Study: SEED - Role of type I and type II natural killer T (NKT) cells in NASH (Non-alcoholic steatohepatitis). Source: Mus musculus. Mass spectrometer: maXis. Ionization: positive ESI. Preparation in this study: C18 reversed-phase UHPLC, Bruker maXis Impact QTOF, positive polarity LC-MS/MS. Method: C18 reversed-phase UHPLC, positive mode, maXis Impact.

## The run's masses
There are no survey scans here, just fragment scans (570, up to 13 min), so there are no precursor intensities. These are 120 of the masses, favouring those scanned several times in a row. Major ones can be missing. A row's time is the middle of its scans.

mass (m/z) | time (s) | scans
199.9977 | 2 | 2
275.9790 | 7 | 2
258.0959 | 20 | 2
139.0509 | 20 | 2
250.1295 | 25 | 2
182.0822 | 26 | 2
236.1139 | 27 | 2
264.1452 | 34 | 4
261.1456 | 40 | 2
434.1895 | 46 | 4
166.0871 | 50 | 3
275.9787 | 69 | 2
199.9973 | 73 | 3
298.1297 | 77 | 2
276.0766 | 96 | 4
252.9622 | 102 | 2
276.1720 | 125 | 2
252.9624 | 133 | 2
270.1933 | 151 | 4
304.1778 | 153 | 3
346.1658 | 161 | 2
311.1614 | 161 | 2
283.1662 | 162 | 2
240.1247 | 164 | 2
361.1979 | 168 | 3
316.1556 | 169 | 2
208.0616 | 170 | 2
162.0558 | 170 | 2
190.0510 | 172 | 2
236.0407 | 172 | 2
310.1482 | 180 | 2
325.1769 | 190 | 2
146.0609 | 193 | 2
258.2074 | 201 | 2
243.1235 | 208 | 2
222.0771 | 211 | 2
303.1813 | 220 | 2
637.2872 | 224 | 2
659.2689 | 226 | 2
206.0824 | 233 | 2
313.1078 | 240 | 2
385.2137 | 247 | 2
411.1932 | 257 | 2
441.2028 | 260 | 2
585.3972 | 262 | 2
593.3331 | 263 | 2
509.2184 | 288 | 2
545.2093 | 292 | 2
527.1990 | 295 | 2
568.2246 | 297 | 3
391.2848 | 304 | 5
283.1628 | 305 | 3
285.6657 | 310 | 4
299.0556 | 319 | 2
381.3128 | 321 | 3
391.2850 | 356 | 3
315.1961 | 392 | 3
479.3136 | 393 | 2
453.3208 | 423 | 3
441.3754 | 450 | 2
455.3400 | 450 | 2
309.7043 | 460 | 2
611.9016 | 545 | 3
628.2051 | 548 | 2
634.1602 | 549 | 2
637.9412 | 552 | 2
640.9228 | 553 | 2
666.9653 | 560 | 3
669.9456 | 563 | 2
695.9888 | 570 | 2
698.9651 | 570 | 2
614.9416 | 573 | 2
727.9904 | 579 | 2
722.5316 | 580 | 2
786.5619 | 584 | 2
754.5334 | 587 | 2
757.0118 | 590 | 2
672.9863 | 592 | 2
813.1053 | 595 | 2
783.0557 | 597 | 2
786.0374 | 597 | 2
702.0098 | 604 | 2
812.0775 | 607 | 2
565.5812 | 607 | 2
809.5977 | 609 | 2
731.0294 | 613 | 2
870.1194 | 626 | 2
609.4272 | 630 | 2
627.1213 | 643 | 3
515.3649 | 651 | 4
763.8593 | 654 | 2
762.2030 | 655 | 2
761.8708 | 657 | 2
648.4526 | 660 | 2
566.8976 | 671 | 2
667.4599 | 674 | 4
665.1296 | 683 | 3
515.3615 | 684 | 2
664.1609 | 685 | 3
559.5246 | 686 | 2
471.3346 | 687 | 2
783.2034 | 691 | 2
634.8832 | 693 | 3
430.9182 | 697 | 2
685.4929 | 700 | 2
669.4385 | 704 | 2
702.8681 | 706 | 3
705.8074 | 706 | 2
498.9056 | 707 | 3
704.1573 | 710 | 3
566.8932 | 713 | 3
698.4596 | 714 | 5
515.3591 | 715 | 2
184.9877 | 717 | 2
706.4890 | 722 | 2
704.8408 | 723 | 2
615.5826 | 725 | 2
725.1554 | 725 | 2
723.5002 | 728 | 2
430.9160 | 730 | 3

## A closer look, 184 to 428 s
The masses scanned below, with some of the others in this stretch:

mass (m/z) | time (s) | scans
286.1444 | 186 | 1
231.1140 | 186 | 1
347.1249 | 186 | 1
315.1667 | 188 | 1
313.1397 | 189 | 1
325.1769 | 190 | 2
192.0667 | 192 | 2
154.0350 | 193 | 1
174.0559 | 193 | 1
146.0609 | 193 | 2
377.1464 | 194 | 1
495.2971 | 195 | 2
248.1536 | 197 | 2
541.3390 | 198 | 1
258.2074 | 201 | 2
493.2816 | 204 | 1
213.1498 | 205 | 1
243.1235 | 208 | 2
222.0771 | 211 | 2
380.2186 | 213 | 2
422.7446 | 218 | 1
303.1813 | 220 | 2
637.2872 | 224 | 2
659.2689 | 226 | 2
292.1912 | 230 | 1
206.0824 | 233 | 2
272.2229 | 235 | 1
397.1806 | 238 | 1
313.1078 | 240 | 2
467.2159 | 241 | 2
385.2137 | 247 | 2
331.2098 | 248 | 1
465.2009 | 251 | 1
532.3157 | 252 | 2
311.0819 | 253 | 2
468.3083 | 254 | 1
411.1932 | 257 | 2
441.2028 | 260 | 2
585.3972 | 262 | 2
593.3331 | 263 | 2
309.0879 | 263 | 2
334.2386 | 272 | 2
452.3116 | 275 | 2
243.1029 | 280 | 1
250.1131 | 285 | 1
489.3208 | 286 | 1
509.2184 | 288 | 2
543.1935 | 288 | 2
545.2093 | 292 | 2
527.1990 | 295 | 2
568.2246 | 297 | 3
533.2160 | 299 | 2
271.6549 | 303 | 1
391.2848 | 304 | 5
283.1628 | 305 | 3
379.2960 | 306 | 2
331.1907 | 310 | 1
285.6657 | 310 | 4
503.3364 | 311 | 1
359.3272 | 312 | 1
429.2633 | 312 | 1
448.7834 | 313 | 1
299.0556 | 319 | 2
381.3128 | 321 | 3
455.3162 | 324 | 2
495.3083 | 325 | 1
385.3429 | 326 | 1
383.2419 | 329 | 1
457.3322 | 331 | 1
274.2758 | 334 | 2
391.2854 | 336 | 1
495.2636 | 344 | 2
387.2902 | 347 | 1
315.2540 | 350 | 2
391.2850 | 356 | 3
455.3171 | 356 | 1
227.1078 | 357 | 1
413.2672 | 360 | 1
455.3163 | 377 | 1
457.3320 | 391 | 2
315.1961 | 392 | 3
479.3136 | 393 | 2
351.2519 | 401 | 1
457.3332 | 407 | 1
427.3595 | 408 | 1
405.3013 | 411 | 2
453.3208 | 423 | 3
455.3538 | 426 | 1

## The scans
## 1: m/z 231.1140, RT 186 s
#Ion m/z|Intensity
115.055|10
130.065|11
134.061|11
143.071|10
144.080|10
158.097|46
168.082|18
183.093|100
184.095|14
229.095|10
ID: [M+H]+ of C13H14N2O2, probably Tetrahydroharman-3-carboxylic acid, CC1NC(C(=O)O)Cc2c1[nH]c1ccccc21.
Ranked candidates for C13H14N2O2 [M+H]+:
- Tetrahydroharman-3-carboxylic acid, CC1NC(C(=O)O)Cc2c1[nH]c1ccccc21 (0.73)
- CC1NCC(C(=O)O)c2c1[nH]c1ccccc21 (0.07)
- not listed (0.20)
Assigned peaks:
- m/z 183.093 C12H11N2+ (CH4O2 lost)
- m/z 168.082 C12H10N+ (CH5NO2 lost)
- m/z 158.097 C11H12N+ (C2H3NO2 lost)
- m/z 144.080 C10H10N+ (C3H5NO2 lost)
- m/z 134.061 C8H8NO+ (C5H7NO lost)
- m/z 130.065 C9H8N+ indolylmethyl (quinolinium)
- m/z 115.055 C9H7+ (C4H8N2O2 lost)

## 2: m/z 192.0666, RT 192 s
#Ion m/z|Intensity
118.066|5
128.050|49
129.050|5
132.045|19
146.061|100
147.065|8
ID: C10H9NO3, seen as [M+H]+. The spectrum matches (2-oxo-2,3-dihydro-1H-indol-3-yl)acetic acid, c1ccc2c(c1)NC(=O)C2CC(=O)O (MSI level 2). The spectrum does not separate it from 2-oxo-1,2,3,4-tetrahydroquinoline-4-carboxylic acid (O=C1CC(C(=O)O)c2ccccc2N1). Belongs to Organoheterocyclic compounds > Indoles and derivatives.
Assigned peaks:
- m/z 146.061 C9H8NO+ (CH2O2 lost)
- m/z 132.045 C8H6NO+ (C2H4O2 lost)
- m/z 128.050 C9H6N+ (CH2O2 + H2O lost)
- m/z 118.066 C8H8N+ (C2H2O3 lost)

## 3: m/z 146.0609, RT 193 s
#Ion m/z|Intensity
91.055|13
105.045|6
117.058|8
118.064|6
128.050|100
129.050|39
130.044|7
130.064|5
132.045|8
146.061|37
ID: Composition C9H8NO+; not identified further. Likely class: Isoquinolines and derivatives. Possibly formed in the source.
Assigned peaks:
- m/z 146.061 C9H8NO+ precursor
- m/z 132.045 C8H6NO+ (CH2 lost)
- m/z 128.050 C9H6N+ (H2O lost)
- m/z 118.064 C8H8N+ (CO lost)
- m/z 91.055 C7H7+ (C2HNO lost)

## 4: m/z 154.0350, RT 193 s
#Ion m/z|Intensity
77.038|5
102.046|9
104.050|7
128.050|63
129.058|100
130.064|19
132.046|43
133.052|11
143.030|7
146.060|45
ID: No formula scored well. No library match.

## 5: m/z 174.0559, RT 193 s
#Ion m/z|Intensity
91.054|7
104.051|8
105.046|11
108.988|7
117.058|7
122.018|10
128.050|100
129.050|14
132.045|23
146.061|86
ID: Elutes with scan 2, and together they fit one molecule, C10H9NO3, as [M+H]+ there and [M+H-H2O]+ here. So this ion is probably C10H8NO2+.
Assigned peaks:
- m/z 146.061 C9H8NO+ (CO lost)
- m/z 132.045 C8H6NO+ (C2H2O lost)
- m/z 128.050 C9H6N+ (CH2O2 lost)
- m/z 104.051 C7H6N+ (C3H2O2 lost)
- m/z 91.054 C7H7+ (C3HNO2 lost)

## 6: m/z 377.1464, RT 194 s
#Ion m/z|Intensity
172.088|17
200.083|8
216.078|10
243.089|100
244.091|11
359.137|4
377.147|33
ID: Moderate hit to Riboflavin, Cc1cc2nc3c(=O)[nH]c(=O)nc-3n(CC(O)C(O)C(O)CO)c2cc1C; C17H20N4O6 as [M+H]+. The formula is firmer than the structure. Class: Organoheterocyclic compounds / Pteridines and derivatives.
Assigned peaks:
- m/z 377.147 C17H21N4O6+ precursor
- m/z 359.137 C17H19N4O5+ (H2O lost)
- m/z 200.083 C11H10N3O+ (C6H11NO5 lost)
- m/z 172.088 C10H10N3+

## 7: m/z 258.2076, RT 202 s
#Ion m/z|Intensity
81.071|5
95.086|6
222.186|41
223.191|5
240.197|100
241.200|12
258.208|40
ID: Likely formula C14H27NO3 ([M+H]+, ion C14H28NO3+).
Ranked candidates for C14H27NO3 [M+H]+:
- CC1NC(CCCCCCCC(=O)O)CCC1O (0.21)
- not listed (0.79)
Assigned peaks:
- m/z 258.208 C14H28NO3+ precursor
- m/z 240.197 C14H26NO2+ (H2O lost)
- m/z 222.186 C14H24NO+ (2 H2O lost)
- m/z 95.086 C7H11+ (C7H17NO3 lost)
- m/z 81.071 C6H9+ (C8H19NO3 lost)

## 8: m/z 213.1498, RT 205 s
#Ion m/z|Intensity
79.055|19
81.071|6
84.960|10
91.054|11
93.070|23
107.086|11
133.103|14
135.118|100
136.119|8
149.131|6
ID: Composition C12H21O3+; not identified further. A better scan would help confirm this.
Ranked candidates for C12H20O3 [M+H]+:
- Dihydrojasmonic Acid, CCCCCC1C(=O)CCC1CC(=O)O (0.17)
- not listed (0.83)
Assigned peaks:
- m/z 135.118 C10H15+ (C2H6O3 lost)
- m/z 107.086 C8H11+ (C4H10O3 lost)
- m/z 93.070 C7H9+ (C5H12O3 lost)
- m/z 91.054 C7H7+
- m/z 81.071 C6H9+ (C6H12O3 lost)
- m/z 79.055 C6H7+ (C6H14O3 lost)

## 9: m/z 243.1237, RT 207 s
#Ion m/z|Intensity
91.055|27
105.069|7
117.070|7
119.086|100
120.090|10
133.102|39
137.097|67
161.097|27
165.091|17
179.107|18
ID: Likely formula C12H18O5 ([M+H]+, ion C12H19O5+).
Assigned peaks:
- m/z 179.107 C11H15O2+ (CH2O2 + H2O lost)
- m/z 165.091 C10H13O2+ (C2H6O3 lost)
- m/z 161.097 C11H13O+
- m/z 137.097 C9H13O+ (C3H6O4 lost)
- m/z 133.102 C10H13+ (C2H6O5 lost)
- m/z 119.086 C9H11+ (C3H8O5 lost)
- m/z 117.070 C9H9+
- m/z 91.055 C7H7+ (C5H12O5 lost)

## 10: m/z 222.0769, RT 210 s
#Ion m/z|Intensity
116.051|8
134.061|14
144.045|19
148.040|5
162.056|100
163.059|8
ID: Likely formula C11H11NO4 ([M+H]+, ion C11H12NO4+). Likely class: Indoles and derivatives.
Ranked candidates for C11H11NO4 [M+H]+:
- Methyl 5-hydroxyoxindole-3-acetate, COC(=O)CC1C(=O)Nc2ccc(O)cc21 (0.11)
- 3,5-dihydroxy-3-(2-oxopropyl)-1H-indol-2-one, CC(=O)CC1(O)C(=O)Nc2ccc(O)cc21 (0.05)
- not listed (0.84)
Assigned peaks:
- m/z 162.056 C9H8NO2+ (C2H4O2 lost)
- m/z 148.040 C8H6NO2+ (C3H6O2 lost)
- m/z 144.045 C9H6NO+ (C2H6O3 lost)
- m/z 134.061 C8H8NO+ (C3H4O3 lost)
- m/z 116.051 C8H6N+ (C3H6O4 lost)

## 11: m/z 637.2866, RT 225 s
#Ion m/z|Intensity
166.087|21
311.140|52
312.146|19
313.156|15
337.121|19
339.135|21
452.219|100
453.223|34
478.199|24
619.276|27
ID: Likely formula C33H40N4O9 ([M+H]+, ion C33H41N4O9+).
Ranked candidates for C33H40N4O9 [M+H]+:
- CC1=C(CCC(=O)O)C(=Cc2[nH]c(CC3NC(=O)C(C(O)CO)=C3C)c(C)c2CCC(=O)O)N=C1C=C1NC(=O)C(C)=C1CCO (in silico) (0.06)
- Cc1c(C=O)[nH]c(Cc2[nH]c3c(c2C)C(=O)C(C(=O)O)C3c2[nH]c(CC3NC(=O)C(CO)C3C)c(C)c2CCC(=O)O)c1CCO (in silico) (0.04)
- not listed (0.90)
Assigned peaks:
- m/z 619.276 C33H39N4O8+ (H2O lost)
- m/z 478.199 C26H28N3O6+ (C7H13NO3 lost)
- m/z 452.219 C25H30N3O5+ (C8H11NO4 lost)
- m/z 339.135 C19H19N2O4+
- m/z 337.121 C19H17N2O4+
- m/z 313.156 C18H21N2O3+
- m/z 311.140 C18H19N2O3+
- m/z 166.087 C9H12NO2+

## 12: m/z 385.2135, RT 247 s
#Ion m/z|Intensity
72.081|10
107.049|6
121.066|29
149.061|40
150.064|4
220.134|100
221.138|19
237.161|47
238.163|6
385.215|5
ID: Composition C22H29N2O4+; not identified further.
Assigned peaks:
- m/z 385.215 C22H29N2O4+ precursor
- m/z 237.161 C13H21N2O2+ (C9H8O2 lost)
- m/z 220.134 C13H18NO2+ (C9H11NO2 lost)
- m/z 149.061 C9H9O2+
- m/z 121.066 C8H9O+
- m/z 107.049 C7H7O+
- m/z 72.081 C4H10N+

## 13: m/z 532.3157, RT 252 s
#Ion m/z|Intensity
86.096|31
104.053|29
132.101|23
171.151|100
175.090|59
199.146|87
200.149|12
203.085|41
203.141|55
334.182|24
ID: Likely formula C24H45N5O6S ([M+H]+, ion C24H46N5O6S+). Likely class: Carboxylic acids and derivatives.
Assigned peaks:
- m/z 334.182 C14H28N3O4S+ (C10H18N2O2 lost)
- m/z 203.141 C9H19N2O3+
- m/z 199.146 C10H19N2O2+
- m/z 175.090 C7H15N2OS+
- m/z 171.151 C9H19N2O+
- m/z 104.053 C4H10NS+
- m/z 86.096 C5H12N+

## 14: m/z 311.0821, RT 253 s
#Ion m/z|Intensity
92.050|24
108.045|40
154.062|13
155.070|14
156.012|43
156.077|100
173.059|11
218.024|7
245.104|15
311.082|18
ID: Putatively Sulfadimethoxine (C12H14N4O4S, [M+H]+): COc1cc(NS(=O)(=O)c2ccc(N)cc2)nc(OC)n1 The spectrum does not separate it from Sulfadoxine (COc1ncnc(NS(=O)(=O)c2ccc(N)cc2)c1OC). Compound class: Benzene and substituted derivatives.
Assigned peaks:
- m/z 311.082 C12H15N4O4S+ precursor
- m/z 245.104 C12H13N4O2+ (H2O2S lost)
- m/z 218.024 C6H8N3O4S+ (C6H7N lost)
- m/z 156.077 C6H10N3O2+ (C6H5NO2S lost)
- m/z 156.012 C6H6NO2S+ (C6H9N3O2 lost)
- m/z 155.070 C8H11O3+ (C4H4N4OS lost)
- m/z 154.062 C6H8N3O2+ (C6H7NO2S lost)
- m/z 108.045 C6H6NO+
- m/z 92.050 C6H6N+

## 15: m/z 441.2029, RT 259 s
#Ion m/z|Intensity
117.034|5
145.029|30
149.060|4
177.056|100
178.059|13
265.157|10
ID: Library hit: Diferuloyl putrescine; C24H28N2O6; [M+H]+; COc1cc(C=CC(=O)NCCCCNC(=O)C=Cc2ccc(O)c(OC)c2)ccc1O. Class: Benzenoids > Phenols.
Assigned peaks:
- m/z 265.157 C14H21N2O3+ (C10H8O3 lost)
- m/z 177.056 C10H9O3+ feruloyl acylium
- m/z 149.060 C9H9O2+
- m/z 145.029 C9H5O2+
- m/z 117.034 C8H5O+

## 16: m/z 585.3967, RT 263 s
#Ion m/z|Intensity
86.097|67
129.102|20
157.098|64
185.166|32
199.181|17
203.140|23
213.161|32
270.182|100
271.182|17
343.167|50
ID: Tentative composition C28H53N6O7+. The call may need more than this one scan.
Assigned peaks:
- m/z 271.182 C17H23N2O+
- m/z 270.182 C13H24N3O3+
- m/z 213.161 C11H21N2O2+
- m/z 203.140 C9H19N2O3+
- m/z 199.181 C11H23N2O+
- m/z 185.166 C10H21N2O+
- m/z 157.098 C7H13N2O2+
- m/z 129.102 C6H13N2O+
- m/z 86.097 C5H12N+

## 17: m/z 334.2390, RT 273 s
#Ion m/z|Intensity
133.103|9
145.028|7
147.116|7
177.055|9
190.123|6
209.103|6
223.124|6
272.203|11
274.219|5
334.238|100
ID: Composition C20H32NO3+; not identified further.
Assigned peaks:
- m/z 334.238 C20H32NO3+ precursor
- m/z 274.219 C18H28NO+ (C2H4O2 lost)
- m/z 272.203 C18H26NO+ (C2H6O2 lost)
- m/z 190.123 C12H16NO+ (C8H16O2 lost)
- m/z 177.055 C10H9O3+ (C10H23N lost)
- m/z 145.028 C9H5O2+
- m/z 133.103 C10H13+

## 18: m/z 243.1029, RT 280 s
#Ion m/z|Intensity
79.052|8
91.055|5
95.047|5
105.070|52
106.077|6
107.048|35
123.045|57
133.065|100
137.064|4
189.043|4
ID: Equol, C15H14O3, [M+H]+, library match (level 2). SMILES Oc1ccc(C2COc3cc(O)ccc3C2)cc1.
Assigned peaks:
- m/z 133.065 C9H9O+ (C6H6O2 lost)
- m/z 123.045 C7H7O2+ (C8H8O lost)
- m/z 105.070 C8H9+ (C7H6O3 lost)

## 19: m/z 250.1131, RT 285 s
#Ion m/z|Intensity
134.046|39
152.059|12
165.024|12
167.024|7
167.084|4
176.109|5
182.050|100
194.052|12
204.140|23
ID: Likely formula C11H15N5S ([M+H]+, ion C11H16N5S+). Likely class: Imidazopyrimidines.
Ranked candidates for C11H15N5S [M+H]+:
- N-(3-methylbut-2-enyl)-2-methylsulfanyl-7H-purin-6-amine, CSc1nc(NCC=C(C)C)c2[nH]cnc2n1 (0.34)
- not listed (0.66)
Assigned peaks:
- m/z 194.052 C7H8N5S+ (C4H8 lost)
- m/z 182.050 C6H8N5S+ (C5H8 lost)
- m/z 165.024 C6H5N4S+ (C5H11N lost)
- m/z 134.046 C5H4N5+ (C6H12S lost)

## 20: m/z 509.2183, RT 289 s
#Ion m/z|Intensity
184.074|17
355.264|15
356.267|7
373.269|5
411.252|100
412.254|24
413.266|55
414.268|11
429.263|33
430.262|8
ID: Likely formula C24H38O8S ([M+Na]+, ion C24H38NaO8S+). Likely class: Steroids and steroid derivatives.
Ranked candidates for C24H38O8S [M+Na]+:
- CC(CCC(=O)O)C1CCC2C3C(O)CC4CC(OS(=O)(=O)O)CCC4(C)C3CC(=O)C12C (in silico) (0.13)
- CC(CCC(=O)O)C1CCC2C3C(OS(=O)(=O)O)CC4CC(=O)CCC4(C)C3CC(O)C12C (0.13)
- CC(CCC(=O)O)C1CCC2C3C(=O)CC4CC(O)CCC4(C)C3CC(OS(=O)(=O)O)C12C (in silico) (0.03)
- not listed (0.71)
Assigned peaks:
- m/z 429.263 C24H38NaO5+ (SO3 lost)
- m/z 413.266 C24H38NaO4+ (O4S lost)
- m/z 411.252 C24H36NaO4+ (H2O4S lost)
- m/z 355.264 C22H36NaO2+ (C2H2O6S lost)

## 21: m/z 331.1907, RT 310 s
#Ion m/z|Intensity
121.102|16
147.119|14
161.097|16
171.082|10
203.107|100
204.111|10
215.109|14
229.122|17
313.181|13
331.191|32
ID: Composition C20H27O4+; not identified further.
Ranked candidates for C20H26O4 [M+H]+:
- 15-Hydroxy-7-oxodehydroabietic acid, CC(C)(O)c1ccc2c(c1)C(=O)CC1C(C)(C(=O)O)CCCC21C (0.10)
- CC1C2=CC(=O)OC2=CC2C1CCC1C(C)(C(=O)O)CCCC21C (0.03)
- not listed (0.87)
Assigned peaks:
- m/z 331.191 C20H27O4+ precursor
- m/z 313.181 C20H25O3+ (H2O lost)
- m/z 229.122 C15H17O2+ (C5H10O2 lost)
- m/z 215.109 C14H15O2+ (C6H12O2 lost)
- m/z 203.107 C13H15O2+ (C7H12O2 lost)
- m/z 171.082 C12H11O+ (C8H16O3 lost)
- m/z 161.097 C11H13O+ (C9H14O3 lost)
- m/z 147.119 C11H15+ (C9H12O4 lost)
- m/z 121.102 C9H13+

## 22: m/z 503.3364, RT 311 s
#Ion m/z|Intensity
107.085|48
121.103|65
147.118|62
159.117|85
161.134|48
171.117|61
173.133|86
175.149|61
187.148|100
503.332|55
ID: Small ions: 173.133 C13H17+, 171.117 C13H15+, 161.134 C12H17+, 159.117 C12H15+, 147.118 C11H15+, 121.103 C9H13+. No formula scored well. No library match. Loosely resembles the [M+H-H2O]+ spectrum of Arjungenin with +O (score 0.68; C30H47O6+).

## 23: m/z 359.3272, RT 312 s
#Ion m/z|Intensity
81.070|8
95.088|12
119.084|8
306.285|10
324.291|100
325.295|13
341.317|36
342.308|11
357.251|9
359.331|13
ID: Likely formula C20H42N2O3 ([M+H]+, ion C20H43N2O3+).
Ranked candidates for C20H42N2O3 [M+H]+:
- NCCCCNC(=O)CCCCCCCCC(O)CCCCCCO (in silico) (0.09)
- NCCCCNC(=O)CCCCCCCC(O)CCCCCCCO (in silico) (0.07)
- not listed (0.84)
Assigned peaks:
- m/z 359.331 C20H43N2O3+ precursor
- m/z 341.317 C20H41N2O2+ (H2O lost)
- m/z 324.291 C20H38NO2+ (H2O + NH3 lost)
- m/z 81.070 C6H9+

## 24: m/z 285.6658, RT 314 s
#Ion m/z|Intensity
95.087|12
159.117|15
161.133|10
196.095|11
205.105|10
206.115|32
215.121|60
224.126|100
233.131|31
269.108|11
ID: No formula scored well. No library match.

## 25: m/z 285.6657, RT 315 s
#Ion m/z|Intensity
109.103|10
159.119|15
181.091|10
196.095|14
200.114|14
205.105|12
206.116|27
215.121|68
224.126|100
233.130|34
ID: No formula scored well. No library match.

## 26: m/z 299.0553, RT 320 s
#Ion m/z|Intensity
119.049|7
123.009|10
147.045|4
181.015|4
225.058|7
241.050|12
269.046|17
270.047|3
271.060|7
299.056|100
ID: [M+H]+ of C16H10O6; best candidate, uncertain: Irilone, O=c1c(-c2ccc(O)cc2)coc2cc3c(c(O)c12)OCO3. Likely class: Isoflavonoids.
Ranked candidates for C16H10O6 [M+H]+:
- Irilone, O=c1c(-c2ccc(O)cc2)coc2cc3c(c(O)c12)OCO3 (0.65)
- 8,9-dihydroxy-7-phenyl-[1,3]dioxolo[4,5-g]chromen-6-one, O=c1oc2cc3c(c(O)c2c(O)c1-c1ccccc1)OCO3 (0.03)
- not listed (0.32)
Assigned peaks:
- m/z 299.056 C16H11O6+ precursor
- m/z 271.060 C15H11O5+ (CO lost)
- m/z 269.046 C15H9O5+ (CH2O lost)
- m/z 241.050 C14H9O4+ (C2H2O2 lost)
- m/z 147.045 C9H7O2+ (C7H4O4 lost)
- m/z 119.049 C8H7O+ (C8H4O5 lost)

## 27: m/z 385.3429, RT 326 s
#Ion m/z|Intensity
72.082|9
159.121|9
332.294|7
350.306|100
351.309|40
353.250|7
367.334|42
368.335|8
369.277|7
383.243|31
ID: Tentative composition C22H45N2O3+.
Assigned peaks:
- m/z 367.334 C22H43N2O2+ (H2O lost)
- m/z 350.306 C22H40NO2+ (H2O + NH3 lost)
- m/z 332.294 C22H38NO+ (2 H2O + NH3 lost)
- m/z 72.082 C4H10N+

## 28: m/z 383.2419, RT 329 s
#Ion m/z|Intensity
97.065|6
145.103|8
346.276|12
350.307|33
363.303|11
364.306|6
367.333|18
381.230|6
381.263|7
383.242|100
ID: Small ions: 145.103 C11H13+. No formula scored well. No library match.

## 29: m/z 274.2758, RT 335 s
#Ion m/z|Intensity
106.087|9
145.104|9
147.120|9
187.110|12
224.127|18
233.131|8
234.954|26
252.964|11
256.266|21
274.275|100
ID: Tentative composition C16H36NO2+.

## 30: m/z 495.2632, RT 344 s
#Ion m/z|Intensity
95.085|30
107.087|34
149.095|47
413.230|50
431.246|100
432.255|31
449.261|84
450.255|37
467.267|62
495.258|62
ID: Mass differences fit CO to 467.267, CH2O2 + H2O to 431.246. Small ions: 107.087 C8H11+. No formula scored well. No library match.

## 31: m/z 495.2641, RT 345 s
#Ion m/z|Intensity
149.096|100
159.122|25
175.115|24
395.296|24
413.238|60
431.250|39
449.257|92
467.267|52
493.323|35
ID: Mass differences fit CO to 467.267, CH2O2 to 449.257, CH2O2 + H2O to 431.250. No formula scored well. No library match.

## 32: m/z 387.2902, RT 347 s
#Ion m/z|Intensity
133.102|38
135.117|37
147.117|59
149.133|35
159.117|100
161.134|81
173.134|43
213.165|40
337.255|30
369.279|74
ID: [M+H-2H2O]+ of C25H42O5; probably COC(=O)CCC(C)C1CCC2C3C(O)C(O)C4CC(O)CCC4(C)C3CCC12C or a near isomer. Likely class: Steroids and steroid derivatives.
Ranked candidates:
- COC(=O)CCC(C)C1CCC2C3C(O)C(O)C4CC(O)CCC4(C)C3CCC12C as [M+H-2H2O]+ (0.23)
- COC(=O)CCC(C)C1CCC2C3C(O)CC4(O)CC(O)CCC4(C)C3CCC12C as [M+H-2H2O]+ (0.08)
- COC(=O)CCC(C)C1CCC2C3CC(=O)C4CC(O)CCC4(C)C3CCC12C as [M+H-H2O]+ (0.04)
- not listed (0.65)
Assigned peaks:
- m/z 369.279 C25H37O2+ (H2O lost)
- m/z 337.255 C24H33O+
- m/z 213.165 C16H21+ (C9H18O3 lost)
- m/z 173.134 C13H17+
- m/z 161.134 C12H17+
- m/z 159.117 C12H15+
- m/z 149.133 C11H17+
- m/z 147.117 C11H15+
- m/z 135.117 C10H15+
- m/z 133.102 C10H13+

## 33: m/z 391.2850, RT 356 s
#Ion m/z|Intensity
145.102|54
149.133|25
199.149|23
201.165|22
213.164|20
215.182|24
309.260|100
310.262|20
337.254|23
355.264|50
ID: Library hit: 12-Ketolithocholic acid; C24H38O4; [M+H]+; CC(CCC(=O)O)C1CCC2C3CCC4CC(O)CCC4(C)C3CC(=O)C12C. Regioisomers cannot be ruled out by MS2. Compound class: Steroids and steroid derivatives.
Assigned peaks:
- m/z 355.264 C24H35O2+ (2 H2O lost)
- m/z 337.254 C24H33O+ (3 H2O lost)
- m/z 309.260 C23H33+
- m/z 215.182 C16H23+ (C8H16O4 lost)
- m/z 213.164 C16H21+ (C8H18O4 lost)
- m/z 201.165 C15H21+ (C9H18O4 lost)
- m/z 199.149 C15H19+ (C9H20O4 lost)
- m/z 149.133 C11H17+
- m/z 145.102 C11H13+

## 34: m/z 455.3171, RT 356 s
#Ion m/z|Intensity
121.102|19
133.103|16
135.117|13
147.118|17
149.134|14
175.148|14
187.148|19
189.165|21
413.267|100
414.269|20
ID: Composition C29H43O4+; not identified further. A better scan would help confirm this.
Assigned peaks:
- m/z 189.165 C14H21+
- m/z 187.148 C14H19+
- m/z 175.148 C13H19+
- m/z 149.134 C11H17+
- m/z 147.118 C11H15+
- m/z 135.117 C10H15+
- m/z 133.103 C10H13+
- m/z 121.102 C9H13+

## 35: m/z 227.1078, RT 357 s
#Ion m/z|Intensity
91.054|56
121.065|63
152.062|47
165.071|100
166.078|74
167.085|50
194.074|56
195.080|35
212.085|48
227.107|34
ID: [M+H]+ of C15H14O2; best candidate, uncertain: Pinosylvin methyl ether, COc1cc(O)cc(C=Cc2ccccc2)c1. Likely class: Stilbenes.
Ranked candidates for C15H14O2 [M+H]+:
- Pinosylvin methyl ether, COc1cc(O)cc(C=Cc2ccccc2)c1 (0.62)
- 5-methoxy-2-[(E)-2-phenylethenyl]phenol, COc1ccc(C=Cc2ccccc2)c(O)c1 (0.06)
- not listed (0.32)
Assigned peaks:
- m/z 227.107 C15H15O2+ precursor
- m/z 195.080 C14H11O+ (CH4O lost)
- m/z 167.085 C13H11+ (C2H4O2 lost)
- m/z 165.071 C13H9+ (C2H6O2 lost)
- m/z 121.065 C8H9O+ (C7H6O lost)
- m/z 91.054 C7H7+ (C8H8O2 lost)

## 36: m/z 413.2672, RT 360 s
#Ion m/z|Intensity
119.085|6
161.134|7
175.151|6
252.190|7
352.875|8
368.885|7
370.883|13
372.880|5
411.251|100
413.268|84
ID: Comes out with scan 33, and the two masses fit one molecule, C24H38O4, as [M+H]+ there and [M+Na]+ here. The ion is then C24H38NaO4+.

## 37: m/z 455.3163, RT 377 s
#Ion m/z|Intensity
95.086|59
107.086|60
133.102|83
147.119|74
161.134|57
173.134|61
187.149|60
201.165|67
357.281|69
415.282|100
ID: Composition C29H43O4+; not identified further. A better scan would help confirm this.
Assigned peaks:
- m/z 357.281 C24H37O2+ (C5H6O2 lost)
- m/z 201.165 C15H21+
- m/z 187.149 C14H19+
- m/z 173.134 C13H17+
- m/z 161.134 C12H17+
- m/z 133.102 C10H13+
- m/z 107.086 C8H11+
- m/z 95.086 C7H11+

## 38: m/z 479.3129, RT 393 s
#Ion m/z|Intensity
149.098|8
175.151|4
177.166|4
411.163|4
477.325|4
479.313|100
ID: Tentative composition C29H44NaO4+. This ion alone may not settle the call.

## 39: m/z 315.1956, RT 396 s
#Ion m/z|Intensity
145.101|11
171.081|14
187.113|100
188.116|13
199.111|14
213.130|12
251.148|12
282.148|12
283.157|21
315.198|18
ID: [M+H]+ of C20H26O3; probably CC(C)c1ccc2c(c1)C(=O)CC1C(C)(C(=O)O)CCCC21C or a near isomer.
Ranked candidates:
- CC(C)c1ccc2c(c1)C(=O)CC1C(C)(C(=O)O)CCCC21C as [M+H]+ (0.45)
- CC(C)c1ccc2c(c1)C(=O)CC1C(C)(OC=O)CCCC21C as [M+H]+ (0.13)
- CC(C)c1ccc2c(c1)C(OO)CC1C(C)(C(=O)O)CCCC21C as [M+H-H2O]+ (0.07)
- 12-Oxograndiflorenic acid, C=C1CC23CCC4C(C)(C(=O)O)CCCC4(C)C2=CC(=O)C1C3 as [M+H]+ (0.04)
- not listed (0.31)
Assigned peaks:
- m/z 315.198 C20H27O3+ precursor
- m/z 199.111 C14H15O+ (C6H12O2 lost)
- m/z 187.113 C13H15O+ (C7H12O2 lost)
- m/z 171.081 C12H11O+ (C8H16O2 lost)
- m/z 145.101 C11H13+ (C9H14O3 lost)

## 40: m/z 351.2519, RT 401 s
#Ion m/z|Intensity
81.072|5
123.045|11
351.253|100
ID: A weak lead: FA 18:1;O2 methyl ester, C19H36O4, [M+Na]+. This ion alone may not settle the call.
Assigned peaks:
- m/z 351.253 C19H36NaO4+ precursor
- m/z 123.045 C7H7O2+

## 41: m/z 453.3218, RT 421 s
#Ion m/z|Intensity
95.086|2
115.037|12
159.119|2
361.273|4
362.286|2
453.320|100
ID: Likely formula C24H46O6 ([M+Na]+, ion C24H46NaO6+). A better scan would help confirm this.
Assigned peaks:
- m/z 453.320 C24H46NaO6+ precursor
- m/z 159.119 C12H15+
- m/z 115.037 C3H8NaO3+
- m/z 95.086 C7H11+

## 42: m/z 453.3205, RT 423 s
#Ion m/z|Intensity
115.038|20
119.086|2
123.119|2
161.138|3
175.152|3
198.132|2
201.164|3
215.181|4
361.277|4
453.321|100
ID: Likely formula C24H46O6 ([M+Na]+, ion C24H46NaO6+). A better scan would help confirm this.
Assigned peaks:
- m/z 453.321 C24H46NaO6+ precursor
- m/z 361.277 C23H37O3+
- m/z 215.181 C16H23+
- m/z 201.164 C15H21+
- m/z 119.086 C9H11+
- m/z 115.038 C3H8NaO3+

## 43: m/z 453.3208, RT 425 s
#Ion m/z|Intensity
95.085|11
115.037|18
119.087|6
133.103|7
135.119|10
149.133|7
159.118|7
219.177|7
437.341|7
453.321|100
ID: Tentative composition C24H46NaO6+. A better scan would help confirm this.
Assigned peaks:
- m/z 453.321 C24H46NaO6+ precursor
- m/z 219.177 C15H23O+
- m/z 159.118 C12H15+
- m/z 149.133 C11H17+
- m/z 133.103 C10H13+
- m/z 119.087 C9H11+
- m/z 115.037 C3H8NaO3+
- m/z 95.085 C7H11+

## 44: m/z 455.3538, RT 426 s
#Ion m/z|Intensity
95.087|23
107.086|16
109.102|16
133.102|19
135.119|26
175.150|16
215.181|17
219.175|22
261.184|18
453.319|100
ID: Composition C30H47O3+; not identified further. A better scan would help confirm this. Much of the strong signal is not assigned to this ion.

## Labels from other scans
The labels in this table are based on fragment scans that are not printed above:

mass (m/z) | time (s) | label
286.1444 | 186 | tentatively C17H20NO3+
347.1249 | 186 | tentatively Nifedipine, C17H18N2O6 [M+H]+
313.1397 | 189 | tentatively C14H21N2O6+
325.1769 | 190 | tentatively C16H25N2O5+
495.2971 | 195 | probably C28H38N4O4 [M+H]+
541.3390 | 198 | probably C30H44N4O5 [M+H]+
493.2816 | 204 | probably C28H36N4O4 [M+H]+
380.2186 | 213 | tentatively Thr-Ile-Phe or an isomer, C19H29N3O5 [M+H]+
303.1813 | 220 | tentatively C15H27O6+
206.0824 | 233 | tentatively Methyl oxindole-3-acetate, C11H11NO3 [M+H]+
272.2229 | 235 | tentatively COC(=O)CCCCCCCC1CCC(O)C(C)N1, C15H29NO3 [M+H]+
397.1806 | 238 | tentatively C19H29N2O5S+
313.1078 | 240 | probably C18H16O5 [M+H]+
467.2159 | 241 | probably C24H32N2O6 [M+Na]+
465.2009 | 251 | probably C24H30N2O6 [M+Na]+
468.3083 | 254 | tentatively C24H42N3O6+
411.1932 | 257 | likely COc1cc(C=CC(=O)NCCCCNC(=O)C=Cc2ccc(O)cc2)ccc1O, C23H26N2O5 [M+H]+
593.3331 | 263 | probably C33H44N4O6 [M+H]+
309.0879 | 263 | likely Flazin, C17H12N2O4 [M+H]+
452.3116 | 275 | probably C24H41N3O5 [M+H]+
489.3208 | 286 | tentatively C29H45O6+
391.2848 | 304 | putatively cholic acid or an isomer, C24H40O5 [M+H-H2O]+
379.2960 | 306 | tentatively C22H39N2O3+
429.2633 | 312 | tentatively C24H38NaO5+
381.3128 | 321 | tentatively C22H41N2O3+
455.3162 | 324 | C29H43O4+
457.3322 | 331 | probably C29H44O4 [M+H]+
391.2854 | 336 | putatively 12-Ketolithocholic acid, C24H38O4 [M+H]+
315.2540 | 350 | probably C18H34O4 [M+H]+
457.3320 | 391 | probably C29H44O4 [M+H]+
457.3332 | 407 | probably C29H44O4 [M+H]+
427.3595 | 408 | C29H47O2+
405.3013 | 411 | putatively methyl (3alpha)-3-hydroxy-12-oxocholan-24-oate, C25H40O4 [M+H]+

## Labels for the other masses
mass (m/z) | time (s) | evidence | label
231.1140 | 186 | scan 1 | likely Tetrahydroharman-3-carboxylic acid, C13H14N2O2 [M+H]+
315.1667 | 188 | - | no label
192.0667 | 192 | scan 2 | putatively (2-oxo-2,3-dihydro-1H-indol-3-yl)acetic acid or an isomer, C10H9NO3 [M+H]+
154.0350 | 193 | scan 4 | no label
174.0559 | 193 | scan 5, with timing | probably [M+H-H2O]+ of the molecule that gives 192.0667 (putatively (2-oxo-2,3-dihydro-1H-indol-3-yl)acetic acid or an isomer)
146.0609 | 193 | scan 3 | C9H8NO+
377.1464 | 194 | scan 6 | tentatively Riboflavin or an isomer, C17H20N4O6 [M+H]+
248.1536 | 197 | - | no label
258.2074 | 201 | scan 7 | probably C14H27NO3 [M+H]+
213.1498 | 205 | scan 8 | probably C12H21O3+
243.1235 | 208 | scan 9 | probably C12H18O5 [M+H]+
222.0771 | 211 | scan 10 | probably C11H11NO4 [M+H]+
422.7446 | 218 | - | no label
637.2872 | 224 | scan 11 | probably C33H40N4O9 [M+H]+
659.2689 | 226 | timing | probably [M+Na]+ of the molecule that gives 637.2872 (C33H40N4O9)
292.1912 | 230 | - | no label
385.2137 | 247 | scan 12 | C22H29N2O4+
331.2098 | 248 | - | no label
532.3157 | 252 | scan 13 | probably C24H45N5O6S [M+H]+
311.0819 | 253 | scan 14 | putatively Sulfadimethoxine or an isomer, C12H14N4O4S [M+H]+, often an added standard
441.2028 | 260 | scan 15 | putatively Diferuloyl putrescine, C24H28N2O6 [M+H]+
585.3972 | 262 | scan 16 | tentatively C28H53N6O7+
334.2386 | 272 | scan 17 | C20H32NO3+
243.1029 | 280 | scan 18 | putatively Equol, C15H14O3 [M+H]+
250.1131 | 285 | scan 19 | probably C11H15N5S [M+H]+
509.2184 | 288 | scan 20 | probably C24H38O8S [M+Na]+
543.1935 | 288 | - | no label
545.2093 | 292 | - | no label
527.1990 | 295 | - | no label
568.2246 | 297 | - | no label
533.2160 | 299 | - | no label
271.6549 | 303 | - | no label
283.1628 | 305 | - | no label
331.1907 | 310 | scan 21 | C20H27O4+
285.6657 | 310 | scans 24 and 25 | no label
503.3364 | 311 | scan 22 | no label
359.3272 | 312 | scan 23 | probably C20H42N2O3 [M+H]+
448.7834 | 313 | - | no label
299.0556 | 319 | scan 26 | tentatively Irilone, C16H10O6 [M+H]+
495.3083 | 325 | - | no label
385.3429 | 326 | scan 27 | tentatively C22H45N2O3+
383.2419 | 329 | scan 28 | no label
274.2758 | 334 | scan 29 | tentatively C16H36NO2+
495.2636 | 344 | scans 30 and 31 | no label
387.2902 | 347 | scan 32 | likely COC(=O)CCC(C)C1CCC2C3C(O)C(O)C4CC(O)CCC4(C)C3CCC12C or an isomer, C25H42O5 [M+H-2H2O]+
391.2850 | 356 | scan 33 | putatively 12-Ketolithocholic acid, C24H38O4 [M+H]+
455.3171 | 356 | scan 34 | probably C29H43O4+
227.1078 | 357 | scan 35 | tentatively Pinosylvin methyl ether, C15H14O2 [M+H]+
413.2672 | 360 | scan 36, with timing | probably [M+Na]+ of the molecule that gives 391.2850 (putatively 12-Ketolithocholic acid)
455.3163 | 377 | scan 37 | probably C29H43O4+
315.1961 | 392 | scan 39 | likely CC(C)c1ccc2c(c1)C(=O)CC1C(C)(C(=O)O)CCCC21C or an isomer, C20H26O3 [M+H]+
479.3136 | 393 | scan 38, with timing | probably [M+Na]+ of the molecule that gives 457.3320 (C29H44O4)
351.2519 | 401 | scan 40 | tentatively FA 18:1;O2 methyl ester, C19H36O4 [M+Na]+
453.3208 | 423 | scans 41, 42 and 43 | probably C24H46O6 [M+Na]+
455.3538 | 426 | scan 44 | probably C30H47O3+ (the spectrum may be mixed)

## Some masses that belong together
- At 192 s, 2 masses probably come from one molecule, putatively (2-oxo-2,3-dihydro-1H-indol-3-yl)acetic acid or an isomer (C10H9NO3): 192.0667 [M+H]+ and 174.0559 [M+H-H2O]+.
- At 224 s, 2 masses probably come from one molecule, C33H40N4O9: 637.2872 [M+H]+ and 659.2689 [M+Na]+.
- At 356 s, 2 masses probably come from one molecule, putatively 12-Ketolithocholic acid (C24H38O4): 391.2850 [M+H]+ and 413.2672 [M+Na]+.
- At 391 s, 2 masses probably come from one molecule, C29H44O4: 457.3320 [M+H]+ and 479.3136 [M+Na]+.